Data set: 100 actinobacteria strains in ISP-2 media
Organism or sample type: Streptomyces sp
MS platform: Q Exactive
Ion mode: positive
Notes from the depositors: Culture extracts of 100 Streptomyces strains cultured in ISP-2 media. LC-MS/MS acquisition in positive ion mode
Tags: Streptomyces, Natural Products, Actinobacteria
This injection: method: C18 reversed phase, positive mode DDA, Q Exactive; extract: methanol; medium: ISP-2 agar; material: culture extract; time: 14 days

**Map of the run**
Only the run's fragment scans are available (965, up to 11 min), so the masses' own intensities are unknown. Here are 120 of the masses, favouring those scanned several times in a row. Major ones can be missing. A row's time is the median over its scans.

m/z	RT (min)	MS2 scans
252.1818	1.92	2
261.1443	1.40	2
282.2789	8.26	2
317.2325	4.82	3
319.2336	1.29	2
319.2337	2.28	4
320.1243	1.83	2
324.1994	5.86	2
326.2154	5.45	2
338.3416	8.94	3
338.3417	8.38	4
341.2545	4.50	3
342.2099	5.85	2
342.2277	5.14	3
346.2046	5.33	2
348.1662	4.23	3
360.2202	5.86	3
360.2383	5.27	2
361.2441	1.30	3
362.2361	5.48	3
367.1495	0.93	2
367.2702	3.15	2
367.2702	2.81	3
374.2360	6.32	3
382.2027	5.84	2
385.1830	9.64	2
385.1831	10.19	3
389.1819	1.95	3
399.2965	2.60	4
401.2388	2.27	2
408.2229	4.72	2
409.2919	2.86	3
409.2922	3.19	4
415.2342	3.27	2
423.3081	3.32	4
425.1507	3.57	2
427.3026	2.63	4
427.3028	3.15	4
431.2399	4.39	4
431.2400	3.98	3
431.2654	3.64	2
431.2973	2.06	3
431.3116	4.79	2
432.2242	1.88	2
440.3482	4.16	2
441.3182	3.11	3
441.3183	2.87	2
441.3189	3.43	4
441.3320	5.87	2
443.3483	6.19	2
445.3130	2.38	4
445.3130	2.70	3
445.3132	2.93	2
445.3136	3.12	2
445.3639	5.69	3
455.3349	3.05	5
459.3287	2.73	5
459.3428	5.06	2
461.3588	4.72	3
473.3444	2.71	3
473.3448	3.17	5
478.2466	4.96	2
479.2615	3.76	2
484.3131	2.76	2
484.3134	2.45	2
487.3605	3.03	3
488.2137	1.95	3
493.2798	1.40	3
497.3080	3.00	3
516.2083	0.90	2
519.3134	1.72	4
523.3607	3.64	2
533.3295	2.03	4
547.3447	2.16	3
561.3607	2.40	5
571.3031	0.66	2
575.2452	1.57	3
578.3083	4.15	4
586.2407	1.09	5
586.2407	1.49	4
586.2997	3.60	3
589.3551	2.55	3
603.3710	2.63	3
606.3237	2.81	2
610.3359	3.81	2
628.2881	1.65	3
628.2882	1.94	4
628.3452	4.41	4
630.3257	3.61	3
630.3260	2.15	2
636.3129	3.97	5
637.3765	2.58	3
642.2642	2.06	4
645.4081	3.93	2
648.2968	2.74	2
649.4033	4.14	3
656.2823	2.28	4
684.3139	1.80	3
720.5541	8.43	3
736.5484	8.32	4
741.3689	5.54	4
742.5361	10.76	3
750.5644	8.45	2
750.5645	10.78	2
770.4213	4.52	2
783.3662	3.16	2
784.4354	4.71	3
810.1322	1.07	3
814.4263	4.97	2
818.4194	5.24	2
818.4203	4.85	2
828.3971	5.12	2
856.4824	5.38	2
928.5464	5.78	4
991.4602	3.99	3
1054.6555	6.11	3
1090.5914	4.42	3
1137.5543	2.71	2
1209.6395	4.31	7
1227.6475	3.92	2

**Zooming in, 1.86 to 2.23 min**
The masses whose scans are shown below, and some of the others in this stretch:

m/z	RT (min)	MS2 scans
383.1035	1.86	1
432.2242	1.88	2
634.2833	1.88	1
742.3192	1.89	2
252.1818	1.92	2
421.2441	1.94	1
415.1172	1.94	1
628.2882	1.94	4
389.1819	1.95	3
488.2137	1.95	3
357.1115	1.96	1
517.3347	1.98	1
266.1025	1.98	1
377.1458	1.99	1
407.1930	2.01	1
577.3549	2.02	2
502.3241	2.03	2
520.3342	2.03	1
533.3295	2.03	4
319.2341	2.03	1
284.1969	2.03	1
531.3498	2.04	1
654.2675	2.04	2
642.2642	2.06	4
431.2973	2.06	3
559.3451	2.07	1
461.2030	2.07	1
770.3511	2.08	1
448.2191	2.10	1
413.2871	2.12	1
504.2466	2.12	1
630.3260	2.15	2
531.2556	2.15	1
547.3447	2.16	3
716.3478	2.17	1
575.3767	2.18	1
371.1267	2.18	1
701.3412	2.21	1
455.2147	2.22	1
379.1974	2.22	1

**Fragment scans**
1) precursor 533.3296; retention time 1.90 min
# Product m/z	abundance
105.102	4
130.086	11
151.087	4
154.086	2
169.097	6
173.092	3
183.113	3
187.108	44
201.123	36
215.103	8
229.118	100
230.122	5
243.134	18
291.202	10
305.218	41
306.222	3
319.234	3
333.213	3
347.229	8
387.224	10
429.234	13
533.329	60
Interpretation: Ion C23H45N6O8+, likely [M+H]+ of C23H44N6O8; structure open. Estimated probability 1.00. Class: Fatty Acyls.
Peaks: 533.329 C23H45N6O8+ precursor; 429.234 C19H33N4O7+; 387.224 C17H31N4O6+; 347.229 C15H31N4O5+; 305.218 C13H29N4O4+; 291.202 C12H27N4O4+; 243.134 C11H19N2O4+; 229.118 C10H17N2O4+; 215.103 C9H15N2O4+; 201.123 C9H17N2O3+; 187.108 C8H15N2O3+; 169.097 C8H13N2O2+; 130.086 C6H12NO2+; 105.102 C4H13N2O+

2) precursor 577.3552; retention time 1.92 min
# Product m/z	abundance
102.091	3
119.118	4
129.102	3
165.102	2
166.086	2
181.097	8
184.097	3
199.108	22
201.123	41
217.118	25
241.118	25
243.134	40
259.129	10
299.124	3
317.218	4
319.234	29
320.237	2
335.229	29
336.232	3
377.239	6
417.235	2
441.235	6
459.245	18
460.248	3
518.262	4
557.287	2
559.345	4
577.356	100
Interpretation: Ion C25H49N6O9+, likely [M+H]+ of C25H48N6O9; structure open. Estimated probability 0.99. Class: Fatty Acyls.
Peaks: 577.356 C25H49N6O9+ precursor; 559.345 C25H47N6O8+; 459.245 C20H35N4O8+; 441.235 C22H35NO8+•; 417.235 C18H33N4O7+; 377.239 C16H33N4O6+; 335.229 C14H31N4O5+; 319.234 C14H31N4O4+; 317.218 C14H29N4O4+; 217.118 C9H17N2O4+; 201.123 C9H17N2O3+; 199.108 C9H15N2O3+; 184.097 C9H14NO3+; 181.097 C9H13N2O2+; 166.086 C9H12NO2+; 165.102 C9H13N2O+; 129.102 C6H13N2O+; 119.118 C5H15N2O+; 102.091 C5H12NO+

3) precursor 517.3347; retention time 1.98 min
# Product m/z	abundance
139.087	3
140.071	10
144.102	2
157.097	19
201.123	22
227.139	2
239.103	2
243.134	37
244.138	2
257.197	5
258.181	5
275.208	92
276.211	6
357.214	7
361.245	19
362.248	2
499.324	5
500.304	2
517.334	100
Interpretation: Ion C23H45N6O7+, likely [M+H]+ of C23H44N6O7; structure open. Estimated probability 0.99.
Peaks: 517.334 C23H45N6O7+ precursor; 499.324 C23H43N6O6+; 361.245 C16H33N4O5+; 357.214 C16H29N4O5+; 275.208 C12H27N4O3+; 258.181 C12H24N3O3+; 257.197 C12H25N4O2+; 201.123 C9H17N2O3+; 157.097 C7H13N2O2+; 140.071 C7H10NO2+

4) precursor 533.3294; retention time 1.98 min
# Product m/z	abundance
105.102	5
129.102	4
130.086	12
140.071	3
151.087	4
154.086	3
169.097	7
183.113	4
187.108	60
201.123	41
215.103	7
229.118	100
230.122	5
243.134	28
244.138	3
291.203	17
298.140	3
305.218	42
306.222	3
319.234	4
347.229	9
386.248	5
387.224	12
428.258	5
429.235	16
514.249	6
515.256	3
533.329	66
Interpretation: Ion C23H45N6O8+, likely [M+H]+ of C23H44N6O8; structure open. Estimated probability 0.99. Class: Fatty Acyls.
Peaks: 533.329 C23H45N6O8+ precursor; 429.235 C19H33N4O7+; 387.224 C17H31N4O6+; 347.229 C15H31N4O5+; 305.218 C13H29N4O4+; 291.203 C12H27N4O4+; 201.123 C9H17N2O3+; 187.108 C8H15N2O3+; 169.097 C8H13N2O2+; 151.087 C8H11N2O+; 130.086 C6H12NO2+; 129.102 C6H13N2O+; 105.102 C4H13N2O+

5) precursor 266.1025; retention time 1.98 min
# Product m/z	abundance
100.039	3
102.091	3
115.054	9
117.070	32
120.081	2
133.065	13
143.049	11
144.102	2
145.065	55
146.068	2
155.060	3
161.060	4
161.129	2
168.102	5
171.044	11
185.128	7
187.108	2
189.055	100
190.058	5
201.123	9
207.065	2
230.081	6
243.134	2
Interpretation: Ion C13H16NO5+, likely [M+NH4]+ of C13H12O5; structure open. Estimated probability 0.85.
Chance of each structure for C13H12O5 [M+NH4]+: [(2-hydroxy-5-oxo-2H-furan-3-yl)-phenylmethyl] acetate, CC(=O)OC(C1=CC(=O)OC1O)c1ccccc1, p=27%; CC(=O)OCC12OC1C(c1ccccc1)OC2=O, p=4%; other, p=69%
Peaks: 230.081 C13H12NO3+; 189.055 C11H9O3+; 171.044 C11H7O2+; 168.102 C9H14NO2+; 161.060 C10H9O2+; 145.065 C10H9O+; 143.049 C10H7O+; 133.065 C9H9O+; 117.070 C9H9+; 115.054 C9H7+

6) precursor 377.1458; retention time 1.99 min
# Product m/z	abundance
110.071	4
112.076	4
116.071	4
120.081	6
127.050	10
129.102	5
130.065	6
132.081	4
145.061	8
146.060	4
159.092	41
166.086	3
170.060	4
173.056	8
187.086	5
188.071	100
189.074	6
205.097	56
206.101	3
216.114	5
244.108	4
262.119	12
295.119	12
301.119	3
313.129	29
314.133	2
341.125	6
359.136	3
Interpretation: Likely NC(CC(=O)O)C(=O)NCC(=O)NC(Cc1c[nH]c2ccccc12)C(=O)O or a close isomer (C17H20N4O6, [M+H]+). Estimated probability 0.74.
Peaks: 341.125 C17H17N4O4+; 313.129 C16H17N4O3+; 262.119 C13H16N3O3+; 216.114 C12H14N3O+; 205.097 C11H13N2O2+; 188.071 C11H10NO2+; 187.086 C11H11N2O+; 173.056 C6H9N2O4+; 159.092 C10H11N2+; 146.060 C9H8NO+; 145.061 C5H9N2O3+; 132.081 C9H10N+; 130.065 C9H8N+; 129.102 C6H13N2O+; 127.050 C5H7N2O2+; 120.081 C8H10N+; 112.076 C6H10NO+

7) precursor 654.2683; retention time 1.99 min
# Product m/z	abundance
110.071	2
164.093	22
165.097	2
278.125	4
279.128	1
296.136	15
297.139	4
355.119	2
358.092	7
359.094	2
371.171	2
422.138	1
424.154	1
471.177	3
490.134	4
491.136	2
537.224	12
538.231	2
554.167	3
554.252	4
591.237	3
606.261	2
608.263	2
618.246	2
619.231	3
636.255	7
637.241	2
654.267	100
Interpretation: Losses from the precursor: NH3 to 637.241, H2O + NH3 to 619.231. Tentative formulas, best first: C31H37FN7O8+, score 0.84; C34H36N7O7+, score 0.13. Top candidate: [M+H]+ of C31H36FN7O8. If C31H37FN7O8+: assigned ions: 637.241 C31H34FN6O8+, 636.255 C31H35FN7O7+, 619.231 C31H32FN6O7+, 618.246 C31H33FN7O6+, 608.263 C30H35FN7O6+, 591.237 C30H32FN6O6+, 554.167 C26H25FN5O8+, 490.134 C24H20N5O7+, 110.071 C5H8N3+.

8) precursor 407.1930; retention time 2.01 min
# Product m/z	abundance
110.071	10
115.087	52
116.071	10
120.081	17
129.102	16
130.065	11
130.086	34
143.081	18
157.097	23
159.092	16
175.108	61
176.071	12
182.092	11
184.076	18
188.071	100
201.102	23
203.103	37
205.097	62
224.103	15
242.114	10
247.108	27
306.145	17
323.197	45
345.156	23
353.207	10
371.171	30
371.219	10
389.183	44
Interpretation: [M+H]+ of C19H26N4O6; a weak lead is CC(O)C(N)C(=O)NC(C(=O)NC(Cc1c[nH]c2ccccc12)C(=O)O)C(C)O or something close to it. Estimated probability 0.63.
Peaks: 389.183 C19H25N4O5+; 371.171 C19H23N4O4+; 345.156 C17H21N4O4+; 323.197 C17H27N2O4+; 306.145 C15H20N3O4+; 247.108 C13H15N2O3+; 242.114 C10H16N3O4+; 224.103 C10H14N3O3+; 205.097 C11H13N2O2+; 203.103 C8H15N2O4+; 201.102 C12H13N2O+; 188.071 C11H10NO2+; 184.076 C12H10NO+; 182.092 C8H12N3O2+; 176.071 C10H10NO2+; 175.108 C7H15N2O3+; 159.092 C10H11N2+; 157.097 C7H13N2O2+; 143.081 C6H11N2O2+; 130.086 C6H12NO2+; 130.065 C9H8N+; 129.102 C6H13N2O+; 120.081 C8H10N+; 116.071 C5H10NO2+; 115.087 C5H11N2O+; 110.071 C5H8N3+

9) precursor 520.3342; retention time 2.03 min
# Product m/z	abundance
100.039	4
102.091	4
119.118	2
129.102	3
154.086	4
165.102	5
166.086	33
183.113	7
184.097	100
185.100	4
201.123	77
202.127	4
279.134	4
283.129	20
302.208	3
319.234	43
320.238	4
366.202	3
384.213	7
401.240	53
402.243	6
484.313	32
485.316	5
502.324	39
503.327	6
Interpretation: Ion C23H46N5O8+, likely [M+H]+ of C23H45N5O8; structure open. Estimated probability 0.98. Class: Fatty Acyls.
Peaks: 502.324 C23H44N5O7+; 484.313 C23H42N5O6+; 401.240 C18H33N4O6+; 319.234 C14H31N4O4+; 283.129 C13H19N2O5+; 279.134 C14H19N2O4+; 201.123 C9H17N2O3+; 184.097 C9H14NO3+; 183.113 C9H15N2O2+; 166.086 C9H12NO2+; 165.102 C9H13N2O+; 102.091 C5H12NO+

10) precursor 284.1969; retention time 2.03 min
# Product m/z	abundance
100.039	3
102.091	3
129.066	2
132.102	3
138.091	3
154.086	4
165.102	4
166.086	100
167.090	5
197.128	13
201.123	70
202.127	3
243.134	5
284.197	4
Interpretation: Composition C14H26N3O3+; not identified further. Another ion of the same compound would help confirm this. Estimated probability 0.91.
Peaks: 284.197 C14H26N3O3+ precursor; 201.123 C9H17N2O3+; 197.128 C10H17N2O2+; 166.086 C9H12NO2+; 165.102 C9H13N2O+

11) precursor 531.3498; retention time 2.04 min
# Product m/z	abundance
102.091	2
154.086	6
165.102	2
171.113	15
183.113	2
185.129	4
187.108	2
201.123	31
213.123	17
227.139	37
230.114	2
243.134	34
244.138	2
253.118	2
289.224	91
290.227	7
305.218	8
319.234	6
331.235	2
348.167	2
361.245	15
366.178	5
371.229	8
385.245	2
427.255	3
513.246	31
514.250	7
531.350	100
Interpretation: Ion C24H47N6O7+, likely [M+H]+ of C24H46N6O7; structure open. Estimated probability 0.95. Class: Fatty Acyls.
Chance of each structure for C24H46N6O7 [M+H]+: CC(=O)NCCCCCNC(=O)CCC(=O)N(O)CCCCCNC(=O)CCC(=O)N(O)CCCCN (in silico), p=7%; CC(=O)N(O)CCCCCNC(=O)CCC(=O)N(O)CCCCCNC(=O)CCC(=O)NCCCCN (in silico), p=5%; other, p=88%
Peaks: 531.350 C24H47N6O7+ precursor; 371.229 C17H31N4O5+; 361.245 C16H33N4O5+; 319.234 C14H31N4O4+; 305.218 C13H29N4O4+; 289.224 C13H29N4O3+; 227.139 C11H19N2O3+; 213.123 C10H17N2O3+; 201.123 C9H17N2O3+; 185.129 C9H17N2O2+; 171.113 C8H15N2O2+; 154.086 C8H12NO2+

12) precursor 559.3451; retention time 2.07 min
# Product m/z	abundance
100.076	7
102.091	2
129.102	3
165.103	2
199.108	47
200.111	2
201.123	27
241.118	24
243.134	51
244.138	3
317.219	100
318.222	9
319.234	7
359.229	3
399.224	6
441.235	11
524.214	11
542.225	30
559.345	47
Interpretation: Elutes with scan 2, and together they fit one molecule, C25H48N6O9, as [M+H]+ there and [M+H-H2O]+ here. Going by this scan only: C25H46N6O8, [M+H]+: N(CCCCCN(O)C(C)=O)C(=O)CCC(=O)N(O)CCCCCNC(=O)CCC(=O)NCCCCNC=O or an isomer (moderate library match).
Peaks: 559.345 C25H47N6O8+ precursor; 441.235 C20H33N4O7+; 399.224 C18H31N4O6+; 359.229 C16H31N4O5+; 319.234 C14H31N4O4+; 317.219 C14H29N4O4+

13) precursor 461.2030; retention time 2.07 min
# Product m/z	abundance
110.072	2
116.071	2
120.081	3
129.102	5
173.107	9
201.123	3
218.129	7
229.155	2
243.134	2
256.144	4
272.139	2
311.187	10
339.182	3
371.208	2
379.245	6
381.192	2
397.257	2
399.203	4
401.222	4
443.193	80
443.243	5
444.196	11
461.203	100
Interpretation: Losses from the precursor: H2O to 443.193. Tentative formulas, best first: C22H29N4O7+, score 0.55; C20H34N2O8P+, score 0.16; C25H30N2NaO5+, score 0.09. Top candidate: [M+H]+ of C22H28N4O7. If C22H29N4O7+: assigned product ions: 443.193 C22H27N4O6+, 399.203 C21H27N4O4+, 256.144 C15H18N3O+, 218.129 C12H16N3O+, 201.123 C9H17N2O3+, 173.107 C11H13N2+, 129.102 C6H13N2O+.

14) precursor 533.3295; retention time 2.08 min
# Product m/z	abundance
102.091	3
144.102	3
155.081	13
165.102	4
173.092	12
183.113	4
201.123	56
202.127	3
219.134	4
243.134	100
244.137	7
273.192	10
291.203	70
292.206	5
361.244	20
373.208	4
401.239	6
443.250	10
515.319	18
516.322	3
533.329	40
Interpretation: Level 3: related to the [M+H]+ ion of deferoxamine, CC(=O)N(O)CCCCCNC(=O)CCC(=O)N(O)CCCCCNC(=O)CCC(=O)N(O)CCCCCN, with -C2H4 (-28.0313 Da). Likely C23H44N6O8, observed as [M+H]+. Treat the relationship as a lead only.
Peaks: 533.329 C23H45N6O8+ precursor; 443.250 C20H35N4O7+; 401.239 C18H33N4O6+; 373.208 C16H29N4O6+; 361.244 C16H33N4O5+; 291.203 C12H27N4O4+; 243.134 C11H19N2O4+; 201.123 C9H17N2O3+; 183.113 C9H15N2O2+; 173.092 C7H13N2O3+; 165.102 C9H13N2O+; 155.081 C7H11N2O2+; 144.102 C7H14NO2+; 102.091 C5H12NO+

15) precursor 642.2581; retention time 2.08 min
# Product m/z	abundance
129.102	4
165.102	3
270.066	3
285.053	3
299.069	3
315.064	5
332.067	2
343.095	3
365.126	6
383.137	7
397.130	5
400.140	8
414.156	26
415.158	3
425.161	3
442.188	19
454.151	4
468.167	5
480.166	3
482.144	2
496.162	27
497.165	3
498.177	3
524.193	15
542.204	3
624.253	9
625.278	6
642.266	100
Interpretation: Low-mass fragments fit 165.102 C9H13N2O+, 129.102 C6H13N2O+.

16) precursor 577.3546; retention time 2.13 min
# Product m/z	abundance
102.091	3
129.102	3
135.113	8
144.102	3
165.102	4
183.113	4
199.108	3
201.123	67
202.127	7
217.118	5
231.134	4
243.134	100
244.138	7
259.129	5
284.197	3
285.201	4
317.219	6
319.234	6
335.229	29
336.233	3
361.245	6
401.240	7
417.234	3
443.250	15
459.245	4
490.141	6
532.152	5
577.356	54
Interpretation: [M+H]+ of C25H48N6O9; a weak lead is CC(=O)N(O)CCCCCNC(=O)CCC(=O)N(O)CCCCCNC(=O)CCC(=O)NCCCCCN(O)O or something close to it. Estimated probability 0.52. Class: Fatty Acyls.
Chance of each structure for C25H48N6O9 [M+H]+: CC(=O)N(O)CCCCCNC(=O)CCC(=O)N(O)CCCCCNC(=O)CCC(=O)N(O)CCCC(O)CN (in silico), p=7%; CC(=O)N(O)CCCCCNC(=O)CCC(=O)N(O)CCCCCNC(=O)CCC(=O)NCCCCCN(O)O, p=7%; CC(=O)N(O)CCCCCNC(=O)CCC(=O)N(O)CCCCCNC(=O)C(O)CC(=O)N(O)CCCCCN (in silico), p=3%; other, p=83%
Peaks: 577.356 C25H49N6O9+ precursor; 459.245 C20H35N4O8+; 443.250 C20H35N4O7+; 401.240 C18H33N4O6+; 361.245 C16H33N4O5+; 335.229 C14H31N4O5+; 319.234 C14H31N4O4+; 317.219 C14H29N4O4+; 217.118 C9H17N2O4+; 201.123 C9H17N2O3+; 183.113 C9H15N2O2+; 135.113 C5H15N2O2+

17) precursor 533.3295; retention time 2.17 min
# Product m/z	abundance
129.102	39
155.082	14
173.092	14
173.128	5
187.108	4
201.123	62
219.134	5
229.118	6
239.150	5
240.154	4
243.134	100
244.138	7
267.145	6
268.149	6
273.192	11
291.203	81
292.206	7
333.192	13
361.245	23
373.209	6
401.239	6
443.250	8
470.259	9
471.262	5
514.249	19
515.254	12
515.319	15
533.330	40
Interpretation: Ion C23H45N6O8+, likely [M+H]+ of C23H44N6O8; structure open. Estimated probability 0.98. Class: Fatty Acyls.
Chance of each structure for C23H44N6O8 [M+H]+: CC(=O)N(O)CCCCCNC(=O)CCC(=O)N(O)CCCCCNC(=O)CCC(=O)N(O)CCCN (in silico), p=10%; other, p=90%
Peaks: 533.330 C23H45N6O8+ precursor; 515.319 C23H43N6O7+; 470.259 C21H36N5O7+; 443.250 C20H35N4O7+; 401.239 C18H33N4O6+; 373.209 C16H29N4O6+; 361.245 C16H33N4O5+; 333.192 C16H29O7+; 291.203 C12H27N4O4+; 273.192 C12H25N4O3+; 239.150 C11H19N4O2+; 229.118 C10H17N2O4+; 201.123 C9H17N2O3+; 187.108 C8H15N2O3+; 173.128 C8H17N2O2+; 173.092 C7H13N2O3+; 155.082 C7H11N2O2+; 129.102 C6H13N2O+

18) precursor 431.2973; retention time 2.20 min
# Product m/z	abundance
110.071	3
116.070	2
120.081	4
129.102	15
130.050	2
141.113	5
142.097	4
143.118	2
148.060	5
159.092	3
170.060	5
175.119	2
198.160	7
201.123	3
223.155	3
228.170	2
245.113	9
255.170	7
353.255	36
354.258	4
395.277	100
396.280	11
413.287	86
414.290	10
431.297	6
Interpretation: Best ion formula, uncertain: C19H39N6O5+. Another ion of the same compound would help confirm this. Estimated probability 0.90.
Peaks: 431.297 C19H39N6O5+ precursor; 413.287 C19H37N6O4+; 395.277 C19H35N6O3+; 353.255 C18H33N4O3+; 255.170 C13H23N2O3+; 245.113 C10H17N2O5+; 198.160 C10H20N3O+; 170.060 C11H8NO+; 148.060 C5H10NO4+; 142.097 C6H12N3O+; 141.113 C6H13N4+; 129.102 C6H13N2O+; 120.081 C8H10N+

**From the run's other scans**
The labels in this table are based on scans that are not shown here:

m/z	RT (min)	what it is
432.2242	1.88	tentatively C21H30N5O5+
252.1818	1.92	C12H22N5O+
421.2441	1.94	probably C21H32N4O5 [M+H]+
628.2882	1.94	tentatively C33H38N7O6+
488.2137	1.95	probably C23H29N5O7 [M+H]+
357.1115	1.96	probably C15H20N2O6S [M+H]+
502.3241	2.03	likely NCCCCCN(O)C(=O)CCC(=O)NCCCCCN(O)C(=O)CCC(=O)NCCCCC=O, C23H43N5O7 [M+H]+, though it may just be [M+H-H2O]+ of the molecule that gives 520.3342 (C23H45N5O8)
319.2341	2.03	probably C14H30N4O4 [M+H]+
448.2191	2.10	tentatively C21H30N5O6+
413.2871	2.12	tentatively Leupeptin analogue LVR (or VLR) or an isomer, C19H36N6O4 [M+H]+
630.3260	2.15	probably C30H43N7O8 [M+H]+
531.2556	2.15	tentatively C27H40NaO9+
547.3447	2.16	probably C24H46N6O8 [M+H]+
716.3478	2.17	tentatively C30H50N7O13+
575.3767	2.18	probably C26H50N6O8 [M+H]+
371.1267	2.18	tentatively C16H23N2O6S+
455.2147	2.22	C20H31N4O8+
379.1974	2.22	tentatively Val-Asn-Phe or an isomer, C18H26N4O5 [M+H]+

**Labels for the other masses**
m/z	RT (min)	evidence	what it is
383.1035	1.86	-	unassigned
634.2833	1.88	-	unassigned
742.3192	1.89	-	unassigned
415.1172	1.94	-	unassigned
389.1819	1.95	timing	probably [M+H-H2O]+ of the molecule that gives 407.1930 (C19H26N4O6)
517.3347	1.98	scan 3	probably C23H44N6O7 [M+H]+
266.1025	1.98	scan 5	probably C13H12O5 [M+NH4]+
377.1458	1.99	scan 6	likely NC(CC(=O)O)C(=O)NCC(=O)NC(Cc1c[nH]c2ccccc12)C(=O)O or an isomer, C17H20N4O6 [M+H]+
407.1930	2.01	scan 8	tentatively CC(O)C(N)C(=O)NC(C(=O)NC(Cc1c[nH]c2ccccc12)C(=O)O)C(C)O or an isomer, C19H26N4O6 [M+H]+
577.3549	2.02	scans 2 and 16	tentatively CC(=O)N(O)CCCCCNC(=O)CCC(=O)N(O)CCCCCNC(=O)CCC(=O)NCCCCCN(O)O or an isomer, C25H48N6O9 [M+H]+
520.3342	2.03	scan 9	probably C23H45N5O8 [M+H]+
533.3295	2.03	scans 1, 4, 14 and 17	probably C23H44N6O8 [M+H]+
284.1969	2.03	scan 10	probably C14H26N3O3+
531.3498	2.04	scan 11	probably C24H46N6O7 [M+H]+
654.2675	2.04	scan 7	unassigned
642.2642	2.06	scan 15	unassigned
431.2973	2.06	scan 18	tentatively C19H39N6O5+
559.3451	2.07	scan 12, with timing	tentatively CC(=O)N(O)CCCCCNC(=O)CCC(=O)N(O)CCCCCNC(=O)CCC(=O)NCCCCNC=O or an isomer, C25H46N6O8 [M+H]+, though it may just be [M+H-H2O]+ of the molecule that gives 577.3549 (C25H48N6O9)
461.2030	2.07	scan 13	unassigned
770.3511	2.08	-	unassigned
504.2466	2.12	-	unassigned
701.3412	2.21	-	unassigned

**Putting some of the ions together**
- At 2.01 min, 2 masses probably come from one molecule, tentatively CC(O)C(N)C(=O)NC(C(=O)NC(Cc1c[nH]c2ccccc12)C(=O)O)C(C)O or an isomer (C19H26N4O6): 407.1930 [M+H]+ and 389.1819 [M+H-H2O]+.